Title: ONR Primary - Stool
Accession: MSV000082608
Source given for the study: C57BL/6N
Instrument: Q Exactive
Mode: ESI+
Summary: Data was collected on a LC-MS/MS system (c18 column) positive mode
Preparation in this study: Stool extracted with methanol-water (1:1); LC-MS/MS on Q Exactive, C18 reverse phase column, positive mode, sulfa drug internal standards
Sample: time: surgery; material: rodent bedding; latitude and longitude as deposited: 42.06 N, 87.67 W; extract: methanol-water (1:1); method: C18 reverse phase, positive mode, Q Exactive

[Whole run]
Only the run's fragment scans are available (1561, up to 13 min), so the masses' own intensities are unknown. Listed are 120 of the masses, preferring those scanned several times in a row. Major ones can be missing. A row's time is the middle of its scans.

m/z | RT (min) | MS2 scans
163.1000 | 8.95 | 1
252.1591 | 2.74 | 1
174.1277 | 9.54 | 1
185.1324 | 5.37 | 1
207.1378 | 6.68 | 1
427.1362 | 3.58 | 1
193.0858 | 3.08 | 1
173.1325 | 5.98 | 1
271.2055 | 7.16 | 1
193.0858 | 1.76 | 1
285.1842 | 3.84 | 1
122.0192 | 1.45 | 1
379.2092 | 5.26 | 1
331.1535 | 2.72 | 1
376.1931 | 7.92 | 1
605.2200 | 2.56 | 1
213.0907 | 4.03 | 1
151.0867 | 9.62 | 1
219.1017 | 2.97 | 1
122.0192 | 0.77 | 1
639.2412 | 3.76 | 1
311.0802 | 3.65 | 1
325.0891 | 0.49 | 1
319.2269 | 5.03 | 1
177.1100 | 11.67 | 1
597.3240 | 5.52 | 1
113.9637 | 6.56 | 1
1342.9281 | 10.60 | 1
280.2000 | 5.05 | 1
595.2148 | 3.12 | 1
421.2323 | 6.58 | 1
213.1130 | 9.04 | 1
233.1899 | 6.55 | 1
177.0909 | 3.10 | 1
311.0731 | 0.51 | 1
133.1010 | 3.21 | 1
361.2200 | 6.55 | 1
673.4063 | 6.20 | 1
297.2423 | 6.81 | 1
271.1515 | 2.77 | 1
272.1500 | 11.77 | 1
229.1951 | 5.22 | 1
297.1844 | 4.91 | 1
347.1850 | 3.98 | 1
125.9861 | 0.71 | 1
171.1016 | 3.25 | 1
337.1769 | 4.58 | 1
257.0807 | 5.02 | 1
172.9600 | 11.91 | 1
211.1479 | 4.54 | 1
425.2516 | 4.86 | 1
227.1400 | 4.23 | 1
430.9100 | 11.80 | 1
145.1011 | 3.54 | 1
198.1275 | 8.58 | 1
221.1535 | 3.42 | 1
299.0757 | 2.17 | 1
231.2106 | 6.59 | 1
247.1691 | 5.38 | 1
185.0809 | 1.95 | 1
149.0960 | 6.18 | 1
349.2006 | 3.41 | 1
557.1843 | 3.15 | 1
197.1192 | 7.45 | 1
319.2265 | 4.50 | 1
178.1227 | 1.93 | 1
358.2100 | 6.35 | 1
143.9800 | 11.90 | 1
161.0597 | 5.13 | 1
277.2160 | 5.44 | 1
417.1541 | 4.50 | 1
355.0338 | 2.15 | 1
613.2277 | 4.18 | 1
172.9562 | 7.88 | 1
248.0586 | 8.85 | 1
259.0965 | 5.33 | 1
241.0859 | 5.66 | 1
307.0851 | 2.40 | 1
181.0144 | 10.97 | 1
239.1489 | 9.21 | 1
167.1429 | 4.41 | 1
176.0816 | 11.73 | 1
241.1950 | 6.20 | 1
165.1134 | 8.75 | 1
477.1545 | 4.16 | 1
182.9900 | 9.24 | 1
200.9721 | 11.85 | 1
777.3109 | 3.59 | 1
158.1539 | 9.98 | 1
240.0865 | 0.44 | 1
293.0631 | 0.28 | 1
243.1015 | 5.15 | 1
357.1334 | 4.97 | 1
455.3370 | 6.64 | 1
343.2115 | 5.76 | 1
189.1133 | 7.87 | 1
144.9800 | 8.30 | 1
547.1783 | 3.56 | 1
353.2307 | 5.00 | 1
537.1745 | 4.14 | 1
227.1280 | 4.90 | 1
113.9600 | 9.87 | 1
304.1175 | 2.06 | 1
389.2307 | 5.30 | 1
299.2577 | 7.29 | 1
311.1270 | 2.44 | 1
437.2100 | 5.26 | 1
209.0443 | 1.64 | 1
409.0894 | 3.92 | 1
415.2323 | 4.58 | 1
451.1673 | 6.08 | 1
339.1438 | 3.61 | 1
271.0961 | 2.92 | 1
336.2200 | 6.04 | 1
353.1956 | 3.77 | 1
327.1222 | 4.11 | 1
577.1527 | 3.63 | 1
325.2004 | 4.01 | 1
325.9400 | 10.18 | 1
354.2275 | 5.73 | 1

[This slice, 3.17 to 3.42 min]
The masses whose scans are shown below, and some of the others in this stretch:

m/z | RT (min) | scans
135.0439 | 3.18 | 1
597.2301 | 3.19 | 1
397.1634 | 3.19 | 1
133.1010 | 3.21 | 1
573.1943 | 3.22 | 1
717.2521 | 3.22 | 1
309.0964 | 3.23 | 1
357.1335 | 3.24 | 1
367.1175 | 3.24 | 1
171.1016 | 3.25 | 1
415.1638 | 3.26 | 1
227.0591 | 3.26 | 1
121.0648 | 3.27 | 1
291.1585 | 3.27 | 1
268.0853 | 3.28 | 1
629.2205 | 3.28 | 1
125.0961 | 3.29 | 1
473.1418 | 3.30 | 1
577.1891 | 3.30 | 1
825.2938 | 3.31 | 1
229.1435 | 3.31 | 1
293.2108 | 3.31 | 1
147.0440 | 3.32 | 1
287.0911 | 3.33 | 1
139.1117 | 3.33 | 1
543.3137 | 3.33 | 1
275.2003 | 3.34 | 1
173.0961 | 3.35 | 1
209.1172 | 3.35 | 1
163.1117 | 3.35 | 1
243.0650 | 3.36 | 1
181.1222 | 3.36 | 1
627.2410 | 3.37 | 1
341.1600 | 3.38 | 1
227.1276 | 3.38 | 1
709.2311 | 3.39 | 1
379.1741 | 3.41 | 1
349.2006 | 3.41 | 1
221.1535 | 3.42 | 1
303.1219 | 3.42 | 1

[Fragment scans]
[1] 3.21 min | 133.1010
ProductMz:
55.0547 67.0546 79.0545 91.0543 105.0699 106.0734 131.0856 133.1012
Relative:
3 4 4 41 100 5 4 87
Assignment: Composition C10H13+; not identified further.
Peaks: m/z 79.0545 C6H7+ (loss of C4H6); m/z 91.0543 C7H7+ (loss of C3H6); m/z 105.0699 C8H9+ (loss of C2H4); m/z 133.1012 C10H13+ precursor

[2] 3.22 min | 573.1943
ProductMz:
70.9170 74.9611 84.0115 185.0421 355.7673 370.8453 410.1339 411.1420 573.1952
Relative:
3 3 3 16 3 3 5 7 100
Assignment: Likely formula C27H34O12 ([M+Na]+, ion C27H34NaO12+).
Peaks: m/z 185.0421 C6H10NaO5+; m/z 410.1339 C21H23NaO7+•; m/z 411.1420 C21H24NaO7+ (loss of C6H10O5); m/z 573.1952 C27H34NaO12+ precursor
Chance of each structure for C27H34O12 [M+Na]+: 0.33 Tracheloside, COc1ccc(CC2COC(=O)C2(O)Cc2ccc(OC3OC(CO)C(O)C(O)C3O)c(OC)c2)cc1OC; 0.05 Isoeucommin A, COc1cc(C2OCC3C(c4cc(OC)c(O)c(OC)c4)OCC23)ccc1OC1OC(CO)C(O)C(O)C1O; 0.62 other

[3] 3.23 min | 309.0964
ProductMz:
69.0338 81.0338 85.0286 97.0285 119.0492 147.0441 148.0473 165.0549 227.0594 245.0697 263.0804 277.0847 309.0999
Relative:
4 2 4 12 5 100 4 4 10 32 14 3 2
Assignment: Composition C15H17O7+; not identified further.
Peaks: m/z 69.0338 C4H5O+; m/z 97.0285 C5H5O2+; m/z 119.0492 C8H7O+ (loss of C7H10O6); m/z 147.0441 C9H7O2+ (loss of C6H10O5); m/z 165.0549 C9H9O3+ (loss of C6H8O4); m/z 309.0999 C15H17O7+ precursor

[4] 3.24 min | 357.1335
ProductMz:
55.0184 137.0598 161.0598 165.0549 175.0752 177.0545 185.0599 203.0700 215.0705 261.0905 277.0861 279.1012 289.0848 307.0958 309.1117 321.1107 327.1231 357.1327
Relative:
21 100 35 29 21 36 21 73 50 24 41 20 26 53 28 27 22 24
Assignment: Composition C20H21O6+; not identified further.
Peaks: m/z 55.0184 C3H3O+; m/z 137.0598 C8H9O2+; m/z 161.0598 C10H9O2+ (loss of C10H12O4); m/z 165.0549 C9H9O3+ (loss of C11H12O3); m/z 175.0752 C11H11O2+ (loss of C9H10O4); m/z 177.0545 C10H9O3+ (loss of C10H12O3); m/z 185.0599 C12H9O2+ (loss of C8H12O4); m/z 203.0700 C12H11O3+ (loss of C8H10O3); m/z 215.0705 C13H11O3+ (loss of C7H10O3); m/z 261.0905 C18H13O2+; m/z 277.0861 C18H13O3+; m/z 279.1012 C18H15O3+ (loss of C2H6O3); m/z 307.0958 C19H15O4+; m/z 309.1117 C19H17O4+ (loss of CH4O2); m/z 327.1231 C19H19O5+ (loss of CH2O); m/z 357.1327 C20H21O6+ precursor

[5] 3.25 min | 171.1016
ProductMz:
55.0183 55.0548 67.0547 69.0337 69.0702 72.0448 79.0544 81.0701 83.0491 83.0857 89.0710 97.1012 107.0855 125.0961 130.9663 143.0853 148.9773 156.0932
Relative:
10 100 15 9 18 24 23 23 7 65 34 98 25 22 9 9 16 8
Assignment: Composition C9H15O3+; not identified further. Class: Lactones.
Peaks: m/z 55.0183 C3H3O+ (loss of C6H12O2); m/z 55.0548 C4H7+ (loss of C5H8O3); m/z 67.0547 C5H7+ (loss of C4H8O3); m/z 69.0337 C4H5O+ (loss of C5H10O2); m/z 69.0702 C5H9+ (loss of C4H6O3); m/z 79.0544 C6H7+ (loss of C3H8O3); m/z 81.0701 C6H9+ (loss of C3H6O3); m/z 83.0491 C5H7O+ (loss of C4H8O2); m/z 83.0857 C6H11+ (loss of C3H4O3); m/z 97.1012 C7H13+ (loss of C2H2O3); m/z 107.0855 C8H11+ (loss of CH2O2 + H2O); m/z 125.0961 C8H13O+ (loss of CH2O2)

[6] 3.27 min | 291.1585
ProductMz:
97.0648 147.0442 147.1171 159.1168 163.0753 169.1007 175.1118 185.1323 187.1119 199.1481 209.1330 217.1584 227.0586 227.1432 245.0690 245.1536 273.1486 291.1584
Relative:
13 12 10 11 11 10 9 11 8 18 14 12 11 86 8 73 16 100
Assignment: Likely formula C17H22O4 ([M+H]+, ion C17H23O4+).
Peaks: m/z 97.0648 C6H9O+ (loss of C11H14O3); m/z 147.0442 C9H7O2+ (loss of C8H16O2); m/z 147.1171 C11H15+ (loss of C6H8O4); m/z 159.1168 C12H15+ (loss of C5H8O4); m/z 163.0753 C10H11O2+ (loss of C7H12O2); m/z 169.1007 C13H13+ (loss of C4H10O4); m/z 175.1118 C12H15O+ (loss of C5H8O3); m/z 185.1323 C14H17+ (loss of C3H6O4); m/z 187.1119 C13H15O+ (loss of C4H8O3); m/z 199.1481 C15H19+ (loss of C2H4O4); m/z 209.1330 C16H17+; m/z 217.1584 C15H21O+ (loss of C2H2O3); m/z 227.1432 C16H19O+ (loss of CH2O2 + H2O); m/z 245.1536 C16H21O2+ (loss of CH2O2); m/z 273.1486 C17H21O3+ (loss of H2O); m/z 291.1584 C17H23O4+ precursor

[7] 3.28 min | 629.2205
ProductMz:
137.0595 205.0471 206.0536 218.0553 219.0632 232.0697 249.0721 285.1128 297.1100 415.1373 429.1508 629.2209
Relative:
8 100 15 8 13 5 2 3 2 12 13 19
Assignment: Likely formula C30H38O13 ([M+Na]+, ion C30H38NaO13+).
Peaks: m/z 137.0595 C8H9O2+; m/z 205.0471 C9H10NaO4+; m/z 219.0632 C10H12NaO4+; m/z 415.1373 C20H24NaO8+; m/z 429.1508 C21H26NaO8+; m/z 629.2209 C30H38NaO13+ precursor
Chance of each structure for C30H38O13 [M+Na]+: 0.19 COc1cc(C(O)C(CO)Oc2c(OC)cc(C(O)C(CO)Oc3c(OC)cc(CO)cc3OC)cc2OC)ccc1O (in silico); 0.81 other

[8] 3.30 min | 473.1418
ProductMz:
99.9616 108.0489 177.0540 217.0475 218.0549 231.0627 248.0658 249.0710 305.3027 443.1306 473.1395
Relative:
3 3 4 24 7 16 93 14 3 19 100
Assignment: Composition C22H26NaO10+; not identified further. Class: Organooxygen compounds.
Peaks: m/z 177.0540 C10H9O3+; m/z 217.0475 C10H10NaO4+; m/z 231.0627 C11H12NaO4+; m/z 248.0658 C11H13NaO5+•; m/z 443.1306 C21H24NaO9+ (loss of CH2O); m/z 473.1395 C22H26NaO10+ precursor

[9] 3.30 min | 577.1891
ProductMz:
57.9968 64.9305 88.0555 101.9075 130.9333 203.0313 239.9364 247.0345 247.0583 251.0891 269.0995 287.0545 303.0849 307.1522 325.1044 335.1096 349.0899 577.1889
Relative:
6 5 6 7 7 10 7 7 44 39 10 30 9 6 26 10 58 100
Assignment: Likely formula C26H34O13 ([M+Na]+, ion C26H34NaO13+).
Peaks: m/z 203.0313 C9H8NaO4+; m/z 247.0583 C11H12NaO5+; m/z 251.0891 C11H16NaO5+; m/z 269.0995 C11H18NaO6+; m/z 287.0545 C15H11O6+; m/z 303.0849 C14H16NaO6+; m/z 307.1522 C15H24NaO5+; m/z 325.1044 C17H18NaO5+; m/z 335.1096 C15H20NaO7+; m/z 349.0899 C15H18NaO8+; m/z 577.1889 C26H34NaO13+ precursor

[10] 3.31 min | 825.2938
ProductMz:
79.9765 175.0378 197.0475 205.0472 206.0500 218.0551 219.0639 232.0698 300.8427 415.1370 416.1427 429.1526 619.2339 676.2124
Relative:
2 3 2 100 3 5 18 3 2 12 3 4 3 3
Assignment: Ion formula probably C40H50NaO17+.
Peaks: m/z 205.0472 C9H10NaO4+; m/z 415.1370 C20H24NaO8+; m/z 429.1526 C21H26NaO8+

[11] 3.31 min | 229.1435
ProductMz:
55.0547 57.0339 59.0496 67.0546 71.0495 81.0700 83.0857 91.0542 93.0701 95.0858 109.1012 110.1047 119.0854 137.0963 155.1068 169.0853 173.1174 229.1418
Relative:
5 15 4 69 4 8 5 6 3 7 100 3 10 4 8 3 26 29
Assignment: Likely formula C12H20O4 ([M+H]+, ion C12H21O4+).
Peaks: m/z 55.0547 C4H7+ (loss of C8H14O4); m/z 57.0339 C3H5O+ (loss of C9H16O3); m/z 59.0496 C3H7O+ (loss of C9H14O3); m/z 67.0546 C5H7+ (loss of C7H14O4); m/z 81.0700 C6H9+ (loss of C6H12O4); m/z 83.0857 C6H11+ (loss of C6H10O4); m/z 91.0542 C7H7+; m/z 95.0858 C7H11+ (loss of C5H10O4); m/z 109.1012 C8H13+ (loss of C4H8O4); m/z 119.0854 C9H11+; m/z 137.0963 C9H13O+ (loss of C3H8O3); m/z 155.1068 C9H15O2+ (loss of C3H6O2); m/z 173.1174 C9H17O3+ (loss of C3H4O); m/z 229.1418 C12H21O4+ precursor

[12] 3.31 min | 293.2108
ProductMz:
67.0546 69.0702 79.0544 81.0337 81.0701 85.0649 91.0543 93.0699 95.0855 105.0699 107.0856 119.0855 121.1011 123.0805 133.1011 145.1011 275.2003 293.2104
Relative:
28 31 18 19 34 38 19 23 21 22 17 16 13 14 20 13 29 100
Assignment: Composition C18H29O3+; not identified further. Class: Fatty Acyls.
Peaks: m/z 67.0546 C5H7+; m/z 69.0702 C5H9+; m/z 79.0544 C6H7+; m/z 81.0337 C5H5O+; m/z 81.0701 C6H9+; m/z 85.0649 C5H9O+; m/z 91.0543 C7H7+; m/z 93.0699 C7H9+; m/z 95.0855 C7H11+ (loss of C11H18O3); m/z 105.0699 C8H9+ (loss of C10H20O3); m/z 107.0856 C8H11+ (loss of C10H18O3); m/z 119.0855 C9H11+ (loss of C9H18O3); m/z 121.1011 C9H13+ (loss of C9H16O3); m/z 123.0805 C8H11O+ (loss of C10H18O2); m/z 133.1011 C10H13+ (loss of C8H16O3); m/z 145.1011 C11H13+ (loss of C7H16O3); m/z 275.2003 C18H27O2+ (loss of H2O); m/z 293.2104 C18H29O3+ precursor

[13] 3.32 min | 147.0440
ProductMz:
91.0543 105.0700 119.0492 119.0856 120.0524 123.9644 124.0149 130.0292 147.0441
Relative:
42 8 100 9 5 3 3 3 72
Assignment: Composition C9H7O2+; not identified further.
Peaks: m/z 91.0543 C7H7+ (loss of C2O2); m/z 119.0492 C8H7O+ (loss of CO); m/z 147.0441 C9H7O2+ precursor

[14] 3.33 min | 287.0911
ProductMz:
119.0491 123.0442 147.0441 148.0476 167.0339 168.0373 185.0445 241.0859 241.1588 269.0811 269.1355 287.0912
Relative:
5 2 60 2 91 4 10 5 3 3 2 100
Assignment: [M+H]+ of Sakuranetin (C16H14O5); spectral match. COc1cc(O)c2c(c1)OC(c1ccc(O)cc1)CC2=O. Class: Flavonoids.
Peaks: m/z 119.0491 C8H7O+ (loss of C8H8O4); m/z 123.0442 C7H7O2+ (loss of C9H8O3); m/z 147.0441 C9H7O2+ (loss of C7H8O3); m/z 167.0339 C8H7O4+ (loss of C8H8O); m/z 287.0912 C16H15O5+ precursor

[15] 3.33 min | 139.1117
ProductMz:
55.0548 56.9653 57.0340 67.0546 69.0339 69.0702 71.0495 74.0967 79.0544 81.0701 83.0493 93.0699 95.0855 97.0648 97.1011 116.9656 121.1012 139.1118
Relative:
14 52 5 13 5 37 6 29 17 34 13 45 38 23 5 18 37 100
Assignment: Composition C9H15O+; not identified further.
Peaks: m/z 55.0548 C4H7+ (loss of C5H8O); m/z 57.0340 C3H5O+ (loss of C6H10); m/z 67.0546 C5H7+ (loss of C4H8O); m/z 69.0339 C4H5O+ (loss of C5H10); m/z 69.0702 C5H9+ (loss of C4H6O); m/z 71.0495 C4H7O+ (loss of C5H8); m/z 79.0544 C6H7+ (loss of C3H8O); m/z 81.0701 C6H9+ (loss of C3H6O); m/z 83.0493 C5H7O+ (loss of C4H8); m/z 93.0699 C7H9+ (loss of C2H6O); m/z 95.0855 C7H11+ (loss of C2H4O); m/z 97.0648 C6H9O+ (loss of C3H6); m/z 97.1011 C7H13+ (loss of C2H2O); m/z 121.1012 C9H13+ (loss of H2O); m/z 139.1118 C9H15O+ precursor
Chance of each structure: 0.06 Trans,cis-2,6-Nonadienal, CCC=CCCC=CC=O as [M+H]+; 0.05 4-Hydroxynonenal, CCCCCC(O)C=CC=O as [M+H-H2O]+; 0.03 2-prop-2-enylcyclohexan-1-one, C=CCC1CCCCC1=O as [M+H]+; 0.86 other

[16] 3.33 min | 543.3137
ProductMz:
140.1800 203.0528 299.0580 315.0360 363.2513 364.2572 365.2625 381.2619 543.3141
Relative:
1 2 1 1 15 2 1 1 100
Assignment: Likely formula C26H48O10 ([M+Na]+, ion C26H48NaO10+).
Peaks: m/z 203.0528 C6H12NaO6+; m/z 363.2513 C20H36NaO4+ (loss of C6H12O6); m/z 381.2619 C20H38NaO5+ (loss of C6H10O5); m/z 543.3141 C26H48NaO10+ precursor

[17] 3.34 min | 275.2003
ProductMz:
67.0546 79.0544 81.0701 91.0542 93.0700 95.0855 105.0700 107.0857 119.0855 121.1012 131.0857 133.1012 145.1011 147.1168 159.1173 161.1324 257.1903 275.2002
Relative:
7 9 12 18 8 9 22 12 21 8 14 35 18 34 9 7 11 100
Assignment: Composition C18H27O2+; not identified further. Class: Fatty Acyls.
Peaks: m/z 67.0546 C5H7+; m/z 79.0544 C6H7+ (loss of C12H20O2); m/z 81.0701 C6H9+ (loss of C12H18O2); m/z 91.0542 C7H7+ (loss of C11H20O2); m/z 93.0700 C7H9+ (loss of C11H18O2); m/z 95.0855 C7H11+ (loss of C11H16O2); m/z 105.0700 C8H9+ (loss of C10H18O2); m/z 107.0857 C8H11+ (loss of C10H16O2); m/z 119.0855 C9H11+ (loss of C9H16O2); m/z 121.1012 C9H13+ (loss of C9H14O2); m/z 131.0857 C10H11+ (loss of C8H16O2); m/z 133.1012 C10H13+ (loss of C8H14O2); m/z 145.1011 C11H13+ (loss of C7H14O2); m/z 147.1168 C11H15+ (loss of C7H12O2); m/z 159.1173 C12H15+ (loss of C6H12O2); m/z 161.1324 C12H17+ (loss of C6H10O2); m/z 257.1903 C18H25O+ (loss of H2O); m/z 275.2002 C18H27O2+ precursor

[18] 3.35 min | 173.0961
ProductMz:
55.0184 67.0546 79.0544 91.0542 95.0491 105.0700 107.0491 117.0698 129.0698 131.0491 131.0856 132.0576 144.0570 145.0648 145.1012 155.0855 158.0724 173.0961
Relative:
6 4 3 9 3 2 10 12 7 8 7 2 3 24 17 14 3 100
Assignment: Composition C12H13O+; not identified further.
Peaks: m/z 55.0184 C3H3O+ (loss of C9H10); m/z 67.0546 C5H7+ (loss of C7H6O); m/z 79.0544 C6H7+ (loss of C6H6O); m/z 91.0542 C7H7+ (loss of C5H6O); m/z 95.0491 C6H7O+ (loss of C6H6); m/z 105.0700 C8H9+ (loss of C4H4O); m/z 107.0491 C7H7O+ (loss of C5H6); m/z 117.0698 C9H9+ (loss of C3H4O); m/z 129.0698 C10H9+ (loss of C2H4O); m/z 131.0491 C9H7O+ (loss of C3H6); m/z 131.0856 C10H11+ (loss of C2H2O); m/z 144.0570 C10H8O+•; m/z 145.0648 C10H9O+ (loss of C2H4); m/z 145.1012 C11H13+ (loss of CO); m/z 155.0855 C12H11+ (loss of H2O); m/z 158.0724 C11H10O+•; m/z 173.0961 C12H13O+ precursor

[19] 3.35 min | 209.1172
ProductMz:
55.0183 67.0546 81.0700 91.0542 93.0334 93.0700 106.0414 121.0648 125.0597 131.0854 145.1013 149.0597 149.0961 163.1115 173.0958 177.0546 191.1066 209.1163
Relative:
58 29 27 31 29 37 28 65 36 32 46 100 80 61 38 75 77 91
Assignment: Composition C12H17O3+; not identified further.
Peaks: m/z 55.0183 C3H3O+ (loss of C9H14O2); m/z 67.0546 C5H7+ (loss of C7H10O3); m/z 81.0700 C6H9+ (loss of C6H8O3); m/z 91.0542 C7H7+ (loss of C5H10O3); m/z 93.0334 C6H5O+ (loss of C6H12O2); m/z 93.0700 C7H9+ (loss of C5H8O3); m/z 106.0414 C7H6O+•; m/z 121.0648 C8H9O+ (loss of C4H8O2); m/z 125.0597 C7H9O2+ (loss of C5H8O); m/z 131.0854 C10H11+ (loss of C2H6O3); m/z 145.1013 C11H13+ (loss of CH2O2 + H2O); m/z 149.0597 C9H9O2+ (loss of C3H8O); m/z 149.0961 C10H13O+ (loss of C2H4O2); m/z 163.1115 C11H15O+ (loss of CH2O2); m/z 173.0958 C12H13O+ (loss of 2 H2O); m/z 191.1066 C12H15O2+ (loss of H2O); m/z 209.1163 C12H17O3+ precursor

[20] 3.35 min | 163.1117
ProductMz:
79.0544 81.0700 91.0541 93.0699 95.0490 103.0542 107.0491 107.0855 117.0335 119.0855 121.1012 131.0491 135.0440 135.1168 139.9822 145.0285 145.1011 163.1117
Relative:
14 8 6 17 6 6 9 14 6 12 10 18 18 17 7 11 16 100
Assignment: Composition C11H15O+; not identified further.
Peaks: m/z 79.0544 C6H7+ (loss of C5H8O); m/z 81.0700 C6H9+ (loss of C5H6O); m/z 91.0541 C7H7+ (loss of C4H8O); m/z 93.0699 C7H9+ (loss of C4H6O); m/z 95.0490 C6H7O+ (loss of C5H8); m/z 103.0542 C8H7+ (loss of C3H8O); m/z 107.0491 C7H7O+ (loss of C4H8); m/z 107.0855 C8H11+ (loss of C3H4O); m/z 119.0855 C9H11+ (loss of C2H4O); m/z 121.1012 C9H13+ (loss of C2H2O); m/z 135.1168 C10H15+ (loss of CO); m/z 145.1011 C11H13+ (loss of H2O); m/z 163.1117 C11H15O+ precursor

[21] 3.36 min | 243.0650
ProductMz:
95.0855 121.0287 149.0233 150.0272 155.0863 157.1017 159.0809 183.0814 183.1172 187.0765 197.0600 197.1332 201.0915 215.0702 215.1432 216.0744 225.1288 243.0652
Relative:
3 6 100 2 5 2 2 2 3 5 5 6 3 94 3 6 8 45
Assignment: Likely formula C14H10O4 ([M+H]+, ion C14H11O4+).
Peaks: m/z 121.0287 C7H5O2+ (loss of C7H6O2); m/z 149.0233 C8H5O3+ (loss of C6H6O); m/z 155.0863 C12H11+ (loss of C2O4); m/z 197.0600 C13H9O2+ (loss of CH2O2); m/z 215.0702 C13H11O3+ (loss of CO); m/z 243.0652 C14H11O4+ precursor
Chance of each structure for C14H10O4 [M+H]+: 0.22 6-hydroxy-3-(4-hydroxyphenyl)-3H-1-benzofuran-2-one, O=C1Oc2cc(O)ccc2C1c1ccc(O)cc1; 0.78 other

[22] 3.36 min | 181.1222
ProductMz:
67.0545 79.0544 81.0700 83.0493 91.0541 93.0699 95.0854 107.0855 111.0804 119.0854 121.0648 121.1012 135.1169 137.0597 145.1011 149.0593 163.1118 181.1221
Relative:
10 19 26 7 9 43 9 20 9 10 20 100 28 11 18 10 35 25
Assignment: Likely formula C11H16O2 ([M+H]+, ion C11H17O2+).
Peaks: m/z 67.0545 C5H7+ (loss of C6H10O2); m/z 79.0544 C6H7+ (loss of C5H10O2); m/z 81.0700 C6H9+ (loss of C5H8O2); m/z 83.0493 C5H7O+ (loss of C6H10O); m/z 91.0541 C7H7+ (loss of C4H10O2); m/z 93.0699 C7H9+ (loss of C4H8O2); m/z 95.0854 C7H11+ (loss of C4H6O2); m/z 107.0855 C8H11+ (loss of C3H6O2); m/z 111.0804 C7H11O+ (loss of C4H6O); m/z 119.0854 C9H11+ (loss of C2H6O2); m/z 121.0648 C8H9O+ (loss of C3H8O); m/z 121.1012 C9H13+ (loss of C2H4O2); m/z 135.1169 C10H15+ (loss of CH2O2); m/z 137.0597 C8H9O2+ (loss of C3H8); m/z 145.1011 C11H13+ (loss of 2 H2O); m/z 163.1118 C11H15O+ (loss of H2O); m/z 181.1221 C11H17O2+ precursor

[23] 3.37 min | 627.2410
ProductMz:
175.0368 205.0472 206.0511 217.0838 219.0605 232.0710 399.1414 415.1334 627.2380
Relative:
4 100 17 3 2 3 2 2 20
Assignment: Likely formula C31H40O12 ([M+Na]+, ion C31H40NaO12+). Class: Dibenzylbutane lignans.
Peaks: m/z 205.0472 C9H10NaO4+; m/z 627.2380 C31H40NaO12+ precursor
Chance of each structure for C31H40O12 [M+Na]+: 0.16 COc1cc(C(O)C(CO)Oc2c(OC)cc(C(O)C(CO)Oc3ccc(CCCO)cc3OC)cc2OC)ccc1O (in silico); 0.15 COc1cc(C(O)C(CO)Oc2ccc(C(O)C(CO)Oc3c(OC)cc(CCCO)cc3OC)cc2OC)ccc1O; 0.69 other

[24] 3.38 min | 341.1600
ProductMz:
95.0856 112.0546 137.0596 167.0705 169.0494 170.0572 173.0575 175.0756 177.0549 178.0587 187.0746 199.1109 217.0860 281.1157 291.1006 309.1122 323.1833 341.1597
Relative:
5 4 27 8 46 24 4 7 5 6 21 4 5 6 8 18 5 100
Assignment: By mass alone: 169.0494 C8H9O4+, 167.0705 C9H11O3+, 95.0856 C7H11+.

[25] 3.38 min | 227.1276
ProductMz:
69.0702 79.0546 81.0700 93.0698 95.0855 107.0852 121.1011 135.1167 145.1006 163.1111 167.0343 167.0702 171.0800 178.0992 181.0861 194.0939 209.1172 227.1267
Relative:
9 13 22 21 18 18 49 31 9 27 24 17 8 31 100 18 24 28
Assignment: Likely formula C12H18O4 ([M+H]+, ion C12H19O4+).
Peaks: m/z 69.0702 C5H9+ (loss of C7H10O4); m/z 79.0546 C6H7+ (loss of C6H12O4); m/z 81.0700 C6H9+ (loss of C6H10O4); m/z 93.0698 C7H9+ (loss of C5H10O4); m/z 95.0855 C7H11+ (loss of C5H8O4); m/z 107.0852 C8H11+ (loss of C4H8O4); m/z 121.1011 C9H13+ (loss of C3H6O4); m/z 135.1167 C10H15+ (loss of C2H4O4); m/z 145.1006 C11H13+; m/z 163.1111 C11H15O+ (loss of CH2O2 + H2O); m/z 167.0702 C9H11O3+ (loss of C3H8O); m/z 178.0992 C11H14O2+•; m/z 181.0861 C10H13O3+ (loss of C2H6O); m/z 194.0939 C11H14O3+•; m/z 209.1172 C12H17O3+ (loss of H2O); m/z 227.1267 C12H19O4+ precursor

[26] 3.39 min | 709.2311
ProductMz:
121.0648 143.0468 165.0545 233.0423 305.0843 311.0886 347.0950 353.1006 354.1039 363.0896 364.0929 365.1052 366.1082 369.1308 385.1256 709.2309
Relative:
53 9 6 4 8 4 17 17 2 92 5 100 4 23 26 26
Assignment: Neutral formula C31H42O17 ([M+Na]+); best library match Excelside b, SMILES C(OC1OC(CO)C(O)C(O)C1O)C1OC(OC2OC=C(C(=O)OC)C(CC(=O)OCCc3ccc(O)cc3)C2=CC)C(O)C(O)C1O. Stereochemistry is not determined. (Lipids and lipid-like molecules > Prenol lipids).
Peaks: m/z 121.0648 C8H9O+; m/z 143.0468 C8H8NaO+; m/z 165.0545 C9H9O3+; m/z 305.0843 C10H18NaO9+; m/z 347.0950 C12H20NaO10+; m/z 353.1006 C18H18NaO6+; m/z 363.0896 C12H20NaO11+; m/z 365.1052 C12H22NaO11+; m/z 369.1308 C19H22NaO6+; m/z 385.1256 C19H22NaO7+; m/z 709.2309 C31H42NaO17+ precursor

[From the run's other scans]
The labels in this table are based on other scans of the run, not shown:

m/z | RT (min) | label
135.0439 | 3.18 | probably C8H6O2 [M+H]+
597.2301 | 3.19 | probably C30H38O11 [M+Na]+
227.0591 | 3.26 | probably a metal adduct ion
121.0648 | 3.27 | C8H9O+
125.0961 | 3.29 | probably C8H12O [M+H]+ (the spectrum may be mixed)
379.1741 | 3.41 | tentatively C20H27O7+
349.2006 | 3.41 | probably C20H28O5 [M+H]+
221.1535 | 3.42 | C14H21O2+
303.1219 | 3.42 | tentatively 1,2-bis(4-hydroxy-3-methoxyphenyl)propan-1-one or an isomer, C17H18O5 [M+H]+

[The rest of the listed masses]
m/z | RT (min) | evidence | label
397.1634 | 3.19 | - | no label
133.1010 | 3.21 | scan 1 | C10H13+
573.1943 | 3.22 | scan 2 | probably C27H34O12 [M+Na]+
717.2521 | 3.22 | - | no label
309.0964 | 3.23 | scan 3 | C15H17O7+
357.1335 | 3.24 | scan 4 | C20H21O6+
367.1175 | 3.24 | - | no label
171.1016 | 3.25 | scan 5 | C9H15O3+
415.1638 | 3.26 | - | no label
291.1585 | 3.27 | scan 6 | probably C17H22O4 [M+H]+
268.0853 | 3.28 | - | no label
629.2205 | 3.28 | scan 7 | probably C30H38O13 [M+Na]+
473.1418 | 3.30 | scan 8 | C22H26NaO10+
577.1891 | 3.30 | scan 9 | probably C26H34O13 [M+Na]+
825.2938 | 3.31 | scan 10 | tentatively C40H50NaO17+
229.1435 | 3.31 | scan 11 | probably C12H20O4 [M+H]+
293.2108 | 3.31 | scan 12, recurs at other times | C18H29O3+ (perhaps background, or a peak's tail)
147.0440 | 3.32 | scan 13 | C9H7O2+
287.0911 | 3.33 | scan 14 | putatively Sakuranetin, C16H14O5 [M+H]+
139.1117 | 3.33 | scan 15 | C9H15O+
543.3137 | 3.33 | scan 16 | probably C26H48O10 [M+Na]+
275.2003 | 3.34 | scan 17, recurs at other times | C18H27O2+ (perhaps background, or a peak's tail)
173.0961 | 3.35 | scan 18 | C12H13O+
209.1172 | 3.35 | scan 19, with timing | probably [M+H-H2O]+ of the molecule that gives 227.1276 (C12H18O4)
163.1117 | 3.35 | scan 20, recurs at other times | C11H15O+ (perhaps background, or a peak's tail)
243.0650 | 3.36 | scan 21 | probably C14H10O4 [M+H]+
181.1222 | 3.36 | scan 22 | probably C11H16O2 [M+H]+
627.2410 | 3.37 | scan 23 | probably C31H40O12 [M+Na]+
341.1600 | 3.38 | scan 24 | no label
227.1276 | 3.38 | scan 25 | probably C12H18O4 [M+H]+
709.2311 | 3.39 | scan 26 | putatively Excelside b or an isomer, C31H42O17 [M+Na]+

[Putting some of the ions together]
- At 3.38 min, 2 masses probably come from one molecule, C12H18O4: 227.1276 [M+H]+ and 209.1172 [M+H-H2O]+.